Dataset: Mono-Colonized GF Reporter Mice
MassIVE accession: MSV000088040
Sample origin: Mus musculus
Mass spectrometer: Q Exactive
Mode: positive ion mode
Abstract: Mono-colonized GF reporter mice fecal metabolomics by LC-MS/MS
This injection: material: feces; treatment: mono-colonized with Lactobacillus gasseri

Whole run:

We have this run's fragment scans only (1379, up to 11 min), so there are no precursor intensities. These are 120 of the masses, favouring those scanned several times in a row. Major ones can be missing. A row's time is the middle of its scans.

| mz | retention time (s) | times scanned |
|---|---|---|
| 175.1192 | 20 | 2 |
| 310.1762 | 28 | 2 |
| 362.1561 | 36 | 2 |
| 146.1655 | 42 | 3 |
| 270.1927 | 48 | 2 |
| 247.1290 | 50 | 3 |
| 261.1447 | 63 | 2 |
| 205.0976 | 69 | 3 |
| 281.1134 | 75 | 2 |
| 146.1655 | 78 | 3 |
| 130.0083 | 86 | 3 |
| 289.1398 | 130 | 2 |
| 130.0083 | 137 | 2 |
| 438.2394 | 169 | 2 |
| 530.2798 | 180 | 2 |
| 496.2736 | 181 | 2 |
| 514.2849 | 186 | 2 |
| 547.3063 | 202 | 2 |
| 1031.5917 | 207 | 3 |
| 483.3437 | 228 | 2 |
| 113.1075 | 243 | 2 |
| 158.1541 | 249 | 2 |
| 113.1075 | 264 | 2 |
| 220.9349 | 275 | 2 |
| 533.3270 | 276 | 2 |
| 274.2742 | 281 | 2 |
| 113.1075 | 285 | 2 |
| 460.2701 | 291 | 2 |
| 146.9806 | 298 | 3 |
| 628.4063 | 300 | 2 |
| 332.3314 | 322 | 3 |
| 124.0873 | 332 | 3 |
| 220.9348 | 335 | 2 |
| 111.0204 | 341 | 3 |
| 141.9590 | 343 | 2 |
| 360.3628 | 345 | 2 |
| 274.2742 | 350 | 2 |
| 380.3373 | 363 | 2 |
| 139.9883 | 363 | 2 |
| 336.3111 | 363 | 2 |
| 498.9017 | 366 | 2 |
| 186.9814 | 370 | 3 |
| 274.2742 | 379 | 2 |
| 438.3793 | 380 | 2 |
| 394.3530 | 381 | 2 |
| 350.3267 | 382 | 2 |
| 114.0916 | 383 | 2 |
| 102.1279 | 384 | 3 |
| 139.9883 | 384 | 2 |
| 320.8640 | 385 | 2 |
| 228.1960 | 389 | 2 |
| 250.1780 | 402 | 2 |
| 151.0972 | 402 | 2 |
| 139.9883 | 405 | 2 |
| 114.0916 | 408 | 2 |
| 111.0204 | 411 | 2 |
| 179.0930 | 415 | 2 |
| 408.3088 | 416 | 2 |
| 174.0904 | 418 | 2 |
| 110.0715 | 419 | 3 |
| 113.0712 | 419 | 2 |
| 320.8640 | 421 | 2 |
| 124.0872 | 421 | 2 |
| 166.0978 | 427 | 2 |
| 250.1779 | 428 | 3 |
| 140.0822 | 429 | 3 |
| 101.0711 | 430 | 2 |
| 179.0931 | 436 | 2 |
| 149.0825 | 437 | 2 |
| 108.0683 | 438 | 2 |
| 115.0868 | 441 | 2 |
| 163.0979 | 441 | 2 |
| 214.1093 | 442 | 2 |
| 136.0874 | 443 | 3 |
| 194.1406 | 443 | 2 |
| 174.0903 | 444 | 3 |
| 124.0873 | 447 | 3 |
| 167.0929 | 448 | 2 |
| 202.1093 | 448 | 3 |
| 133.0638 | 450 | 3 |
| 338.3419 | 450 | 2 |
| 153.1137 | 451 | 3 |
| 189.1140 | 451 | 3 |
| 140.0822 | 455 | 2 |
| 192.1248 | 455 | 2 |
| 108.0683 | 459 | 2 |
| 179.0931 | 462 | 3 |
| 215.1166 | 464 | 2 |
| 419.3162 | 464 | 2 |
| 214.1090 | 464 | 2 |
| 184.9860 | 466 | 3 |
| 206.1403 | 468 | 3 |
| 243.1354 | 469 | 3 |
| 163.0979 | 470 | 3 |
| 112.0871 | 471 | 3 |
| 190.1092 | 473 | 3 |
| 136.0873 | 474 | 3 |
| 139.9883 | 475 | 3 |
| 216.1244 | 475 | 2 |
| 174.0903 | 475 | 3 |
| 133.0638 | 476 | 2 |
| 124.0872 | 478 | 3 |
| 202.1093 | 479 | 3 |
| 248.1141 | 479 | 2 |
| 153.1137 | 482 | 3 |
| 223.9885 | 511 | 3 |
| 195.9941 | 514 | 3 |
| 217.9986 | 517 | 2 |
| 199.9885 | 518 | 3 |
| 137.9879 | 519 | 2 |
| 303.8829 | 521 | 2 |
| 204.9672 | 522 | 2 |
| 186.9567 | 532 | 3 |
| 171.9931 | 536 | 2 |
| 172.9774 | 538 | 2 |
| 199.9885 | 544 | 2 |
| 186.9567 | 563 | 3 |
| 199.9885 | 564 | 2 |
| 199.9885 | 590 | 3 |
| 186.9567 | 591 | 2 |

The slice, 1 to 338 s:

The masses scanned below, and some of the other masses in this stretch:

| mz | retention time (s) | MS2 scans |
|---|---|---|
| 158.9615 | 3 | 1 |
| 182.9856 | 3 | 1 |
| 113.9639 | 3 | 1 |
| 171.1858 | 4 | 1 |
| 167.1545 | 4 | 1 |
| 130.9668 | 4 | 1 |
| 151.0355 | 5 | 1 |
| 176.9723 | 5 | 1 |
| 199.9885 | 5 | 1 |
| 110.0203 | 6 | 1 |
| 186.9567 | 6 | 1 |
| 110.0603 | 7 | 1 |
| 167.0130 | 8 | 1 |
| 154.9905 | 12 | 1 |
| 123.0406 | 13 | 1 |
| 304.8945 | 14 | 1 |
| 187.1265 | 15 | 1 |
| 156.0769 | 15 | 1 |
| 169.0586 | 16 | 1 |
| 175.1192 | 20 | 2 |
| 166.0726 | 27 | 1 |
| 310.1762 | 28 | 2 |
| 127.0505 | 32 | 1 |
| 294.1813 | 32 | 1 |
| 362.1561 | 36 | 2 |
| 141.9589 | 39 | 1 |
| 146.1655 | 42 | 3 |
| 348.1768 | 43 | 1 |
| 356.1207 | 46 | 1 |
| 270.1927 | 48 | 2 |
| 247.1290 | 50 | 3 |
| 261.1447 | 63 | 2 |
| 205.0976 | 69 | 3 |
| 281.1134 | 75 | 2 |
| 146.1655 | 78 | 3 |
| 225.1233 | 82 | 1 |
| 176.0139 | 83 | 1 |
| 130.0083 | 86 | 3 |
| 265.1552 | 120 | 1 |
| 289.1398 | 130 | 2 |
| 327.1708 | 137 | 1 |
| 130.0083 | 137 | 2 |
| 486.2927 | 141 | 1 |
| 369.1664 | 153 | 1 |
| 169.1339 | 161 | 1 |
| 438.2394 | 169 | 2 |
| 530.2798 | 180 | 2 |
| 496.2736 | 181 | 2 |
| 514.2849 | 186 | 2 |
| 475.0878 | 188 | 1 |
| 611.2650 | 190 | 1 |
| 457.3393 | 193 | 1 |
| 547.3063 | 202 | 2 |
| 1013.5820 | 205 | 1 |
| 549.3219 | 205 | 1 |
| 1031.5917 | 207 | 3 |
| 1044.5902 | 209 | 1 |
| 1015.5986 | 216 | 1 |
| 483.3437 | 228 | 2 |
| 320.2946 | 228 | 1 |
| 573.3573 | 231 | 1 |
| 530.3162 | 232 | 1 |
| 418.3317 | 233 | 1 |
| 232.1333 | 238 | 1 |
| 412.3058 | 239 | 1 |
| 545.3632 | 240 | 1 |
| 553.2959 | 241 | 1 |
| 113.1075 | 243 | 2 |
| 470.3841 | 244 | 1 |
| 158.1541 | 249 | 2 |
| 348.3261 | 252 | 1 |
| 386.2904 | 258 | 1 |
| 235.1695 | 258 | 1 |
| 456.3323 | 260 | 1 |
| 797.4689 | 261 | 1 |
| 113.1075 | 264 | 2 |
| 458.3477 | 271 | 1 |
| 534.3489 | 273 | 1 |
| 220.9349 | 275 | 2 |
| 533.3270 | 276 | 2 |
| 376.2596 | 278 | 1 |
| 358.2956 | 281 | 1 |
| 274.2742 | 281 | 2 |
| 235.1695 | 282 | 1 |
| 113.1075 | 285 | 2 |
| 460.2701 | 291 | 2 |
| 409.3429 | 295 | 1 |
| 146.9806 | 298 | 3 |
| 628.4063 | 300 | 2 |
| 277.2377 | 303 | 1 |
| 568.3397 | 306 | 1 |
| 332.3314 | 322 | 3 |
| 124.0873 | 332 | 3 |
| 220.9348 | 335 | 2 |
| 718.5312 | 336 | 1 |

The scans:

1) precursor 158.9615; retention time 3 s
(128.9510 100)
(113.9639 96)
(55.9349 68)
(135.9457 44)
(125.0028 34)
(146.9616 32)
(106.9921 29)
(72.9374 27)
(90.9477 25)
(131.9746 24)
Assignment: Likely salt cluster ion. Confidence 0.80.

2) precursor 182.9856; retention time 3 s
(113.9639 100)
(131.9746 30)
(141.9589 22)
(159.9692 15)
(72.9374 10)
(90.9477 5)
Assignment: Likely inorganic or metal-containing ion. Confidence 0.80.

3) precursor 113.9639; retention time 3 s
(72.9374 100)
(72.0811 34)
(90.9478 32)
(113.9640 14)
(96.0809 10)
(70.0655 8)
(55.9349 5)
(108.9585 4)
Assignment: Likely iron adduct ion: FeC2H4NO+. This scan alone may not settle the call. Confidence 0.95.

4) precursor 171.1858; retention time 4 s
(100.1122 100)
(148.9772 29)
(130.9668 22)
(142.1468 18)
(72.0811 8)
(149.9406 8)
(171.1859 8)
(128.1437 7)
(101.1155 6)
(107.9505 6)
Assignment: C10H23N2+; most likely C10H22N2 as [M+H]+. No structure assigned. Confidence 0.87.
Structure candidates for C10H22N2 [M+H]+, most likely first: N,N,N',N'-tetraethylethene-1,2-diamine, CCN(C=CN(CC)CC)CC, p=17%; something else, p=83%
Assigned peaks: 171.1859 precursor; 128.1437 C8H18N+ (C2H5N lost); 100.1122 C6H14N+ (C4H9N lost); 72.0811 C4H10N+ (C6H13N lost)

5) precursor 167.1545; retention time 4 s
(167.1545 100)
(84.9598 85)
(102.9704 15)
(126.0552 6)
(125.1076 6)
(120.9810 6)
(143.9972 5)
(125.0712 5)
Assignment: Best ion formula, uncertain: C10H19N2+. This spectrum alone may not be enough to confirm it.

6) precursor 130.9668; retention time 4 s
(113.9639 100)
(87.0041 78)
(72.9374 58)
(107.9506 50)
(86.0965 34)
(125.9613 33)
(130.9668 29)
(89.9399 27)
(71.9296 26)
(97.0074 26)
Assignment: Likely iron adduct ion: FeC2H5NO2+. Confidence 0.97.

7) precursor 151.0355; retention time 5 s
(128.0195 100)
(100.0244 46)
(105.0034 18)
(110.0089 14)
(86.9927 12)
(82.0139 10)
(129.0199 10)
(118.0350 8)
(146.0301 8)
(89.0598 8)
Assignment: Likely magnesium adduct ion: MgC5H7N2O2+. Confidence 0.79.

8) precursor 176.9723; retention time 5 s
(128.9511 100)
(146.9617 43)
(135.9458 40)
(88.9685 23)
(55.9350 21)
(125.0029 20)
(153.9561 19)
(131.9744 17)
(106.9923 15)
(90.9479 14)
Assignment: Likely inorganic or metal-containing ion. Confidence 0.80.

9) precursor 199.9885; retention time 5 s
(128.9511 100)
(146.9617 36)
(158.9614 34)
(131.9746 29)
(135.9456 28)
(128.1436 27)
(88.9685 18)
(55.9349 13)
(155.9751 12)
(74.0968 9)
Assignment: Likely inorganic or metal-containing ion. Confidence 0.80.

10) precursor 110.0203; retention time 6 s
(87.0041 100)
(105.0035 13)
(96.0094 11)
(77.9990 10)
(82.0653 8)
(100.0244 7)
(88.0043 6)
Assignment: Likely inorganic or metal-containing ion. Confidence 0.91.

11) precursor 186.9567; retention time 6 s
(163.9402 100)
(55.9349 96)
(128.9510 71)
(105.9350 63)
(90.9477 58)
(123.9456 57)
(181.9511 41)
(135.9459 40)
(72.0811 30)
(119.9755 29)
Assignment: Likely inorganic or metal-containing ion. Confidence 0.80.

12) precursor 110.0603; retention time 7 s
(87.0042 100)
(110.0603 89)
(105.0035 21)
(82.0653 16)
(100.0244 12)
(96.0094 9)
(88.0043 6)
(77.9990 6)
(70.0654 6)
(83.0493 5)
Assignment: The ion is C6H8NO+. This scan alone may not settle the call. Much of the strong signal is not assigned to this ion.

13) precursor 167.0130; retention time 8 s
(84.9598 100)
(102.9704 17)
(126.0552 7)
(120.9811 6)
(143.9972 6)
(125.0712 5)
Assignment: Likely inorganic or metal-containing ion. Confidence 0.80.

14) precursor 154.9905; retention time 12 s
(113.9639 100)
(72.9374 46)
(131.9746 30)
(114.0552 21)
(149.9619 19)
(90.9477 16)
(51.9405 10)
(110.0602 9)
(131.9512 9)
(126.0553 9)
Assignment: Likely iron adduct ion: FeC4H7N2O+. Confidence 0.97.

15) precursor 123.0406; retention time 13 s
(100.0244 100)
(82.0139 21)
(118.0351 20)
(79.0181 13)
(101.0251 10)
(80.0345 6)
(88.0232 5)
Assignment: Likely magnesium adduct ion: MgC4H7N2O+. Confidence 0.60.

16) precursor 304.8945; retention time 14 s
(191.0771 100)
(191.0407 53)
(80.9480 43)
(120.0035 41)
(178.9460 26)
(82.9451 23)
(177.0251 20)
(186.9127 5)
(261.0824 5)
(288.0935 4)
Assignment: Likely inorganic or metal-containing ion. This scan alone may not settle the call. Confidence 0.74.

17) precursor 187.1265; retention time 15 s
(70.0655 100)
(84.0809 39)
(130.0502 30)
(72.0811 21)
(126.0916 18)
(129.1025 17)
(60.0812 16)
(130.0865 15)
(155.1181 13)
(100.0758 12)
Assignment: Best ion formula, uncertain: C9H19N2S+. Confidence 0.51.
Assigned peaks: 84.0809 C5H10N+; 72.0811 C4H10N+; 70.0655 C4H8N+; 60.0812 C3H10N+

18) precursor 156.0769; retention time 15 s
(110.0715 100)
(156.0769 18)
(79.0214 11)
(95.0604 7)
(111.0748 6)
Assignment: [M+H]+ of C6H9N3O2, probably histidine, NC(Cc1c[nH]cn1)C(=O)O. Confidence 0.90. Class: Carboxylic acids and derivatives.
Structure candidates for C6H9N3O2 [M+H]+, most likely first: histidine, NC(Cc1c[nH]cn1)C(=O)O, p=90%; something else, p=10%
Assigned peaks: 156.0769 precursor; 110.0715 C5H8N3+ histidine immonium; 95.0604 C5H7N2+ (CH3NO2 lost)

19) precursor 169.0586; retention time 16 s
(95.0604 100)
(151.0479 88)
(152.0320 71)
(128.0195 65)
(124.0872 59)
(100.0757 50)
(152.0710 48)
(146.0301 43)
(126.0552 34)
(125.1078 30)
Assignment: [M+Na]+ of C5H10N2O3; best candidate, uncertain: Glutamine, NC(=O)CCC(N)C(=O)O. Confidence 0.53.
Structure candidates for C5H10N2O3 [M+Na]+, most likely first: Glutamine, NC(=O)CCC(N)C(=O)O, p=53%; Isoglutamine, NC(=O)C(N)CCC(=O)O, p=3%; something else, p=44%
Assigned peaks: 152.0320 C5H7NNaO3+ (NH3 lost); 151.0479 C5H8N2NaO2+ (H2O lost); 100.0757 C5H10NO+ (NNaO2 lost); 95.0604 C5H7N2+

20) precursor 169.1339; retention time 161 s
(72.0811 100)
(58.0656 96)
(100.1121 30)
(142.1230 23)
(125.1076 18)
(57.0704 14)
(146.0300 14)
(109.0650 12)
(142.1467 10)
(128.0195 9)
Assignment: C9H17N2O+; most likely C9H16N2O as [M+H]+. No structure assigned. Confidence 0.91.
Assigned peaks: 142.1230 C8H16NO+ (HCN lost); 125.1076 C7H13N2+ (C2H4O lost); 109.0650 C7H9O+ (C2H8N2 lost); 100.1121 C6H14N+ (C3H3NO lost); 72.0811 C4H10N+ (C5H7NO lost); 58.0656 C3H8N+; 57.0704 C4H9+

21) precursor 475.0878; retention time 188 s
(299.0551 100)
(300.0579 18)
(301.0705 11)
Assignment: The ion is C22H19O12+. Confidence 0.99.
Assigned peaks: 301.0705 C16H13O6+; 299.0551 C16H11O6+

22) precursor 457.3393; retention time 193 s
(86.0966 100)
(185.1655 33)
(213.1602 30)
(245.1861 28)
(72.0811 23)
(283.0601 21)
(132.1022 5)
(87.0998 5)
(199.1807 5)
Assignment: C23H45N4O5+; most likely C23H44N4O5 as [M+H]+. No structure assigned. Confidence 0.97.
Assigned peaks: 245.1861 C12H25N2O3+; 213.1602 C11H21N2O2+; 199.1807 C11H23N2O+; 185.1655 C10H21N2O+; 132.1022 C6H14NO2+; 86.0966 C5H12N+; 72.0811 C4H10N+

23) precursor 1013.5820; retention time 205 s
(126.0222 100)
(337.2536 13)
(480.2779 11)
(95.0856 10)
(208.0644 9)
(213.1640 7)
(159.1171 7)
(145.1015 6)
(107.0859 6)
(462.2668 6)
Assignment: The ion is C52H89N2O13S2+. Another ion of the same compound would help confirm this. Confidence 0.94.
Assigned peaks: 213.1640 C16H21+; 208.0644 C7H14NO4S+; 159.1171 C12H15+; 145.1015 C11H13+; 126.0222 C2H8NO3S+; 107.0859 C8H11+; 95.0856 C7H11+

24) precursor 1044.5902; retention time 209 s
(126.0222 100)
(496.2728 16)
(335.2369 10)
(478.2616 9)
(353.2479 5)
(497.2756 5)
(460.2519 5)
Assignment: C52H90N3O14S2+; most likely C26H43NO7S as [2M+NH4]+. No structure assigned. Another ion of the same compound would help confirm this. Confidence 0.91.
Assigned peaks: 126.0222 C2H8NO3S+

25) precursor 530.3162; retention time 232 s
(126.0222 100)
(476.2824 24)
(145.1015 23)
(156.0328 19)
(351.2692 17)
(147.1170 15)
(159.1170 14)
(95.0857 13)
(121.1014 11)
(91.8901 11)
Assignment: C27H48NO7S+; most likely C27H47NO7S as [M+H]+. No structure assigned. Confidence 0.94.
Structure candidates for C27H47NO7S [M+H]+, most likely first: CC(CCCC(=O)NCCS(=O)(=O)O)C1CCC2C3C(O)C(O)C4CC(O)CCC4(C)C3CCC12C (in silico), p=7%; CC(CCCC(=O)NCCS(=O)(=O)O)C1CCC2C3C(O)CC4CC(O)CCC4(C)C3CC(O)C12C (in silico), p=6%; something else, p=87%
Assigned peaks: 476.2824 C27H42NO4S+ (3 H2O lost); 351.2692 C25H35O+; 159.1170 C12H15+; 156.0328 C3H10NO4S+; 147.1170 C11H15+; 145.1015 C11H13+; 126.0222 C2H8NO3S+; 121.1014 C9H13+; 95.0857 C7H11+

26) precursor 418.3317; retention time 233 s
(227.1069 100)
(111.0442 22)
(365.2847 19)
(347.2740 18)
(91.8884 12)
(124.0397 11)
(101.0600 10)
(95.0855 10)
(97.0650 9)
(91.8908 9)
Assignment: The ion is C26H44NO3+. Confidence 0.92.
Assigned peaks: 365.2847 C26H37O+ (2 H2O + NH3 lost); 347.2740 C26H35+; 227.1069 C15H15O2+; 124.0397 C6H6NO2+; 111.0442 C6H7O2+; 101.0600 C5H9O2+; 97.0650 C6H9O+; 95.0855 C7H11+

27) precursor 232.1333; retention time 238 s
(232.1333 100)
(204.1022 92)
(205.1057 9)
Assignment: The ion is C14H18NO2+. Confidence 0.99.
Assigned peaks: 232.1333 precursor; 204.1022 C12H14NO2+ (C2H4 lost)

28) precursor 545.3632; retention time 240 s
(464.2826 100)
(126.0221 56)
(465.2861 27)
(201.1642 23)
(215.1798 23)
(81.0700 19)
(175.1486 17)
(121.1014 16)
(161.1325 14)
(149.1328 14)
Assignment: Best ion formula, uncertain: C28H53N2O6S+. Confidence 0.52.
Structure candidates for C28H49NO6S [M+NH4]+, most likely first: CCOC1CCC2(C)C(C1)CC(O)C1C2CCC2(C)C(C(C)CCC(=O)NCCS(=O)(=O)O)CCC12, p=10%; COC1CCC2(C)C(C1)CC(OC)C1C2CCC2(C)C(C(C)CCC(=O)NCCS(=O)(=O)O)CCC12, p=9%; CCOC1CC2CC(O)CCC2(C)C2CCC3(C)C(C(C)CCC(=O)NCCS(=O)(=O)O)CCC3C12, p=4%; something else, p=77%
Assigned peaks: 464.2826 C26H42NO4S+; 215.1798 C16H23+; 201.1642 C15H21+; 175.1486 C13H19+; 161.1325 C12H17+; 149.1328 C11H17+; 126.0221 C2H8NO3S+; 121.1014 C9H13+; 81.0700 C6H9+

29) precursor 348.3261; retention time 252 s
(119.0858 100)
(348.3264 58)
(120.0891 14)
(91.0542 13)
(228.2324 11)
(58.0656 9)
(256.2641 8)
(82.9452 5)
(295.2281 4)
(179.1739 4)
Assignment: The ion is C23H42NO+. Confidence 0.99.
Assigned peaks: 348.3264 precursor; 256.2641 C16H34NO+ (C7H8 lost); 228.2324 C14H30NO+; 119.0858 C9H11+; 91.0542 C7H7+; 58.0656 C3H8N+

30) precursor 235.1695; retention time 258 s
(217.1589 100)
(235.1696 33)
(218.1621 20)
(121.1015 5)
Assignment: C15H23O2+; most likely C15H22O2 as [M+H]+. No structure assigned. Confidence 0.97.
Structure candidates for C15H22O2 [M+H]+, most likely first: 3,5-Di-tert-butylbenzoic acid, CC(C)(C)c1cc(C(=O)O)cc(C(C)(C)C)c1, p=8%; 3,5-Di-tert-butylsalicylaldehyde, CC(C)(C)c1cc(C=O)c(O)c(C(C)(C)C)c1, p=3%; something else, p=89%
Assigned peaks: 235.1696 precursor; 217.1589 C15H21O+ (H2O lost); 121.1015 C9H13+

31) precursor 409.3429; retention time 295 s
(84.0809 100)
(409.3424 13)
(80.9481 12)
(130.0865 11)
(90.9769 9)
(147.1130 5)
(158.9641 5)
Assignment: C24H45N2O3+; most likely C24H44N2O3 as [M+H]+. No structure assigned. Confidence 0.96. Class: Carboxylic acids and derivatives.
Assigned peaks: 409.3424 precursor; 147.1130 C6H15N2O2+; 130.0865 C6H12NO2+; 84.0809 C5H10N+

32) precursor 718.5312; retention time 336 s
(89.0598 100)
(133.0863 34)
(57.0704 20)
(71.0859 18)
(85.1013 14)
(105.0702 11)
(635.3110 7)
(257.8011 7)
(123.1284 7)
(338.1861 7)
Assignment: C35H76NO13+; most likely C35H72O13 as [M+NH4]+. No structure assigned. Confidence 0.94.
Structure candidates for C35H72O13 [M+NH4]+, most likely first: CCCCCCCCCCCOCCOCCOCCOCCOCCOCCOCCOCCOCCOCCOCCOCCO, p=48%; something else, p=52%
Assigned peaks: 133.0863 C6H13O3+; 105.0702 C8H9+; 89.0598 C4H9O2+; 85.1013 C6H13+; 71.0859 C5H11+; 57.0704 C4H9+

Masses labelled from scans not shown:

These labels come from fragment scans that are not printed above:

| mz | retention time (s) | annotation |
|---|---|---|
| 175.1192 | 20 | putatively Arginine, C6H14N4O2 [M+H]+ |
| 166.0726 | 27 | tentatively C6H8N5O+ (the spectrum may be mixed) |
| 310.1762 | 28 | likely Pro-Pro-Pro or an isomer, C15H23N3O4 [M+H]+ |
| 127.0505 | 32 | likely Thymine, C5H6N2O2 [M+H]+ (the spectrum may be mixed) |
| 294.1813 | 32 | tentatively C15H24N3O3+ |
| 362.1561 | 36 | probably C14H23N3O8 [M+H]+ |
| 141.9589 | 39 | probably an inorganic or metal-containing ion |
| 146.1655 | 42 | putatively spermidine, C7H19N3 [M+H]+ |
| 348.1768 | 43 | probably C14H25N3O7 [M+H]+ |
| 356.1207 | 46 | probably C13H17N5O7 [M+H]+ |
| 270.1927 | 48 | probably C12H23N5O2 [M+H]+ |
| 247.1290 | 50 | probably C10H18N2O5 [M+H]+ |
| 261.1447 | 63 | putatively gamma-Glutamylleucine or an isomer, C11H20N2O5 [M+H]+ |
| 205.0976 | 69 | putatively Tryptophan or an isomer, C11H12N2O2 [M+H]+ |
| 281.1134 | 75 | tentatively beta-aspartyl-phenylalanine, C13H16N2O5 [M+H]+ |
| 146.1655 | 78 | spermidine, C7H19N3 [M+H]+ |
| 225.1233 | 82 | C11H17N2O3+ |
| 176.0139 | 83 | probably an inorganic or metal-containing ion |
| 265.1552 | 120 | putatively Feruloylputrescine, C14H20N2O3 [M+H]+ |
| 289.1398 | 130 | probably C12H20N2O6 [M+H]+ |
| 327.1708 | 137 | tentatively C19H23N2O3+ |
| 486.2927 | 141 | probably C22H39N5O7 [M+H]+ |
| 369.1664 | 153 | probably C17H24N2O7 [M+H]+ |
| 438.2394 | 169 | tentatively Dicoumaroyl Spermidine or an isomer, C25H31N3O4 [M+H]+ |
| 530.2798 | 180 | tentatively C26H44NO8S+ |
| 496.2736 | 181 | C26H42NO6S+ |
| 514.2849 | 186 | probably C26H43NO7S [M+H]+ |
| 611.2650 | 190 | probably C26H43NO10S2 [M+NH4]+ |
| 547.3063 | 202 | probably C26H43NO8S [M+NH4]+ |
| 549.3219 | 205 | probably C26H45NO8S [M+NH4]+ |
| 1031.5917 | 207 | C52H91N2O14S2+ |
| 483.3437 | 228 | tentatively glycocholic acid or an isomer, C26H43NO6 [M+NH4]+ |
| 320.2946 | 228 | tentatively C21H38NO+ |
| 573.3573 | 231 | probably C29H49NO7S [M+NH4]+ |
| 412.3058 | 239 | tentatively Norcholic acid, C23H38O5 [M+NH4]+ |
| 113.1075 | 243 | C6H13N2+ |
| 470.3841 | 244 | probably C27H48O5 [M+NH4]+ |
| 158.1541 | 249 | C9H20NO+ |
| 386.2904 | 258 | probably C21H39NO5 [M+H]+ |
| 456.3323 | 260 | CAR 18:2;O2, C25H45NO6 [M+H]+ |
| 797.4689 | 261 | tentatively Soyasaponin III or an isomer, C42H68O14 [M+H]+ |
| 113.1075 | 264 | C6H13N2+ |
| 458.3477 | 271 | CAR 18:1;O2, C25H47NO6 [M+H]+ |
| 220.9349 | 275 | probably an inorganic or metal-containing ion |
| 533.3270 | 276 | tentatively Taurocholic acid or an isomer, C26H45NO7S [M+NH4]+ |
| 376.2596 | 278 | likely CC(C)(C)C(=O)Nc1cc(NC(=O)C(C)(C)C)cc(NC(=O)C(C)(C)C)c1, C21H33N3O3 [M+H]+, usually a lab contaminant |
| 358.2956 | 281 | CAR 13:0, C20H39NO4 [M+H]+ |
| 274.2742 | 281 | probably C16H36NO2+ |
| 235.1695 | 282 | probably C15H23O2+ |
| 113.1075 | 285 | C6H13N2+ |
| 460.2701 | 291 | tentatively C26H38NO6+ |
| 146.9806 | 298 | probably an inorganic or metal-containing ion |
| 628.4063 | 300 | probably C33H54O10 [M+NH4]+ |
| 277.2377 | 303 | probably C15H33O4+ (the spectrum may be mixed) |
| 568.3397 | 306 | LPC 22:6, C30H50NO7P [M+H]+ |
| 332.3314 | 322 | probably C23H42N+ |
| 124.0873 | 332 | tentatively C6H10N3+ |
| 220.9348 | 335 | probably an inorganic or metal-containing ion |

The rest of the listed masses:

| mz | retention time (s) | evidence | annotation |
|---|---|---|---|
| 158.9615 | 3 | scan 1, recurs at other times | probably a salt cluster ion (perhaps background, or a peak's tail) |
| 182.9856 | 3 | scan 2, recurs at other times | probably an inorganic or metal-containing ion (perhaps background, or a peak's tail) |
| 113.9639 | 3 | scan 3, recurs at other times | probably an iron adduct ion (perhaps background, or a peak's tail) |
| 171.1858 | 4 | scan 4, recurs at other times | probably C10H22N2 [M+H]+ (perhaps background, or a peak's tail) |
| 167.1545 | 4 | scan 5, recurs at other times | tentatively C10H19N2+ (perhaps background, or a peak's tail) |
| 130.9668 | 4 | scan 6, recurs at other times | probably an iron adduct ion (perhaps background, or a peak's tail) |
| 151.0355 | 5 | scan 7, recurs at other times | probably a magnesium adduct ion (perhaps background, or a peak's tail) |
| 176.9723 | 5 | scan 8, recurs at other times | probably an inorganic or metal-containing ion (perhaps background, or a peak's tail) |
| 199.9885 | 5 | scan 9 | probably an inorganic or metal-containing ion |
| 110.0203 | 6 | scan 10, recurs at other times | probably an inorganic or metal-containing ion (perhaps background, or a peak's tail) |
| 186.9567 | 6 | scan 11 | probably an inorganic or metal-containing ion |
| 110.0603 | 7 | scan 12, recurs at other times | probably C6H8NO+ (the spectrum may be mixed) (perhaps background, or a peak's tail) |
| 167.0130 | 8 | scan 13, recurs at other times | probably an inorganic or metal-containing ion (perhaps background, or a peak's tail) |
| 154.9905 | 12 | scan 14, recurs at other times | probably an iron adduct ion (perhaps background, or a peak's tail) |
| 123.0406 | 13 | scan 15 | probably a magnesium adduct ion |
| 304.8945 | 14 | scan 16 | probably an inorganic or metal-containing ion |
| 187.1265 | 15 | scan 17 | tentatively C9H19N2S+ |
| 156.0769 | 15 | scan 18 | likely histidine, C6H9N3O2 [M+H]+ |
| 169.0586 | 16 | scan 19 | tentatively Glutamine, C5H10N2O3 [M+Na]+ |
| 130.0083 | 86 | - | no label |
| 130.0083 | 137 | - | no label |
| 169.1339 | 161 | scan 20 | probably C9H16N2O [M+H]+ |
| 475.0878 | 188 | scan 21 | C22H19O12+ |
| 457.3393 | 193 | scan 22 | probably C23H44N4O5 [M+H]+ |
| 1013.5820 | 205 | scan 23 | probably C52H89N2O13S2+ |
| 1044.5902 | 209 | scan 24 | probably C26H43NO7S [2M+NH4]+ |
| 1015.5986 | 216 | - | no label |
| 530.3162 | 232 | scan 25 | probably C27H47NO7S [M+H]+ |
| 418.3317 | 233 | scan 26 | C26H44NO3+ |
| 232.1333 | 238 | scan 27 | C14H18NO2+ |
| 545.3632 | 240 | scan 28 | tentatively C28H53N2O6S+ |
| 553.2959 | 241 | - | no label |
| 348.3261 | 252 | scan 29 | C23H42NO+ |
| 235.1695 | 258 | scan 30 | probably C15H22O2 [M+H]+ |
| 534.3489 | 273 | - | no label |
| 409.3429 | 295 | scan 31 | probably C24H44N2O3 [M+H]+ |
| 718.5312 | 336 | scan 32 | probably C35H72O13 [M+NH4]+ |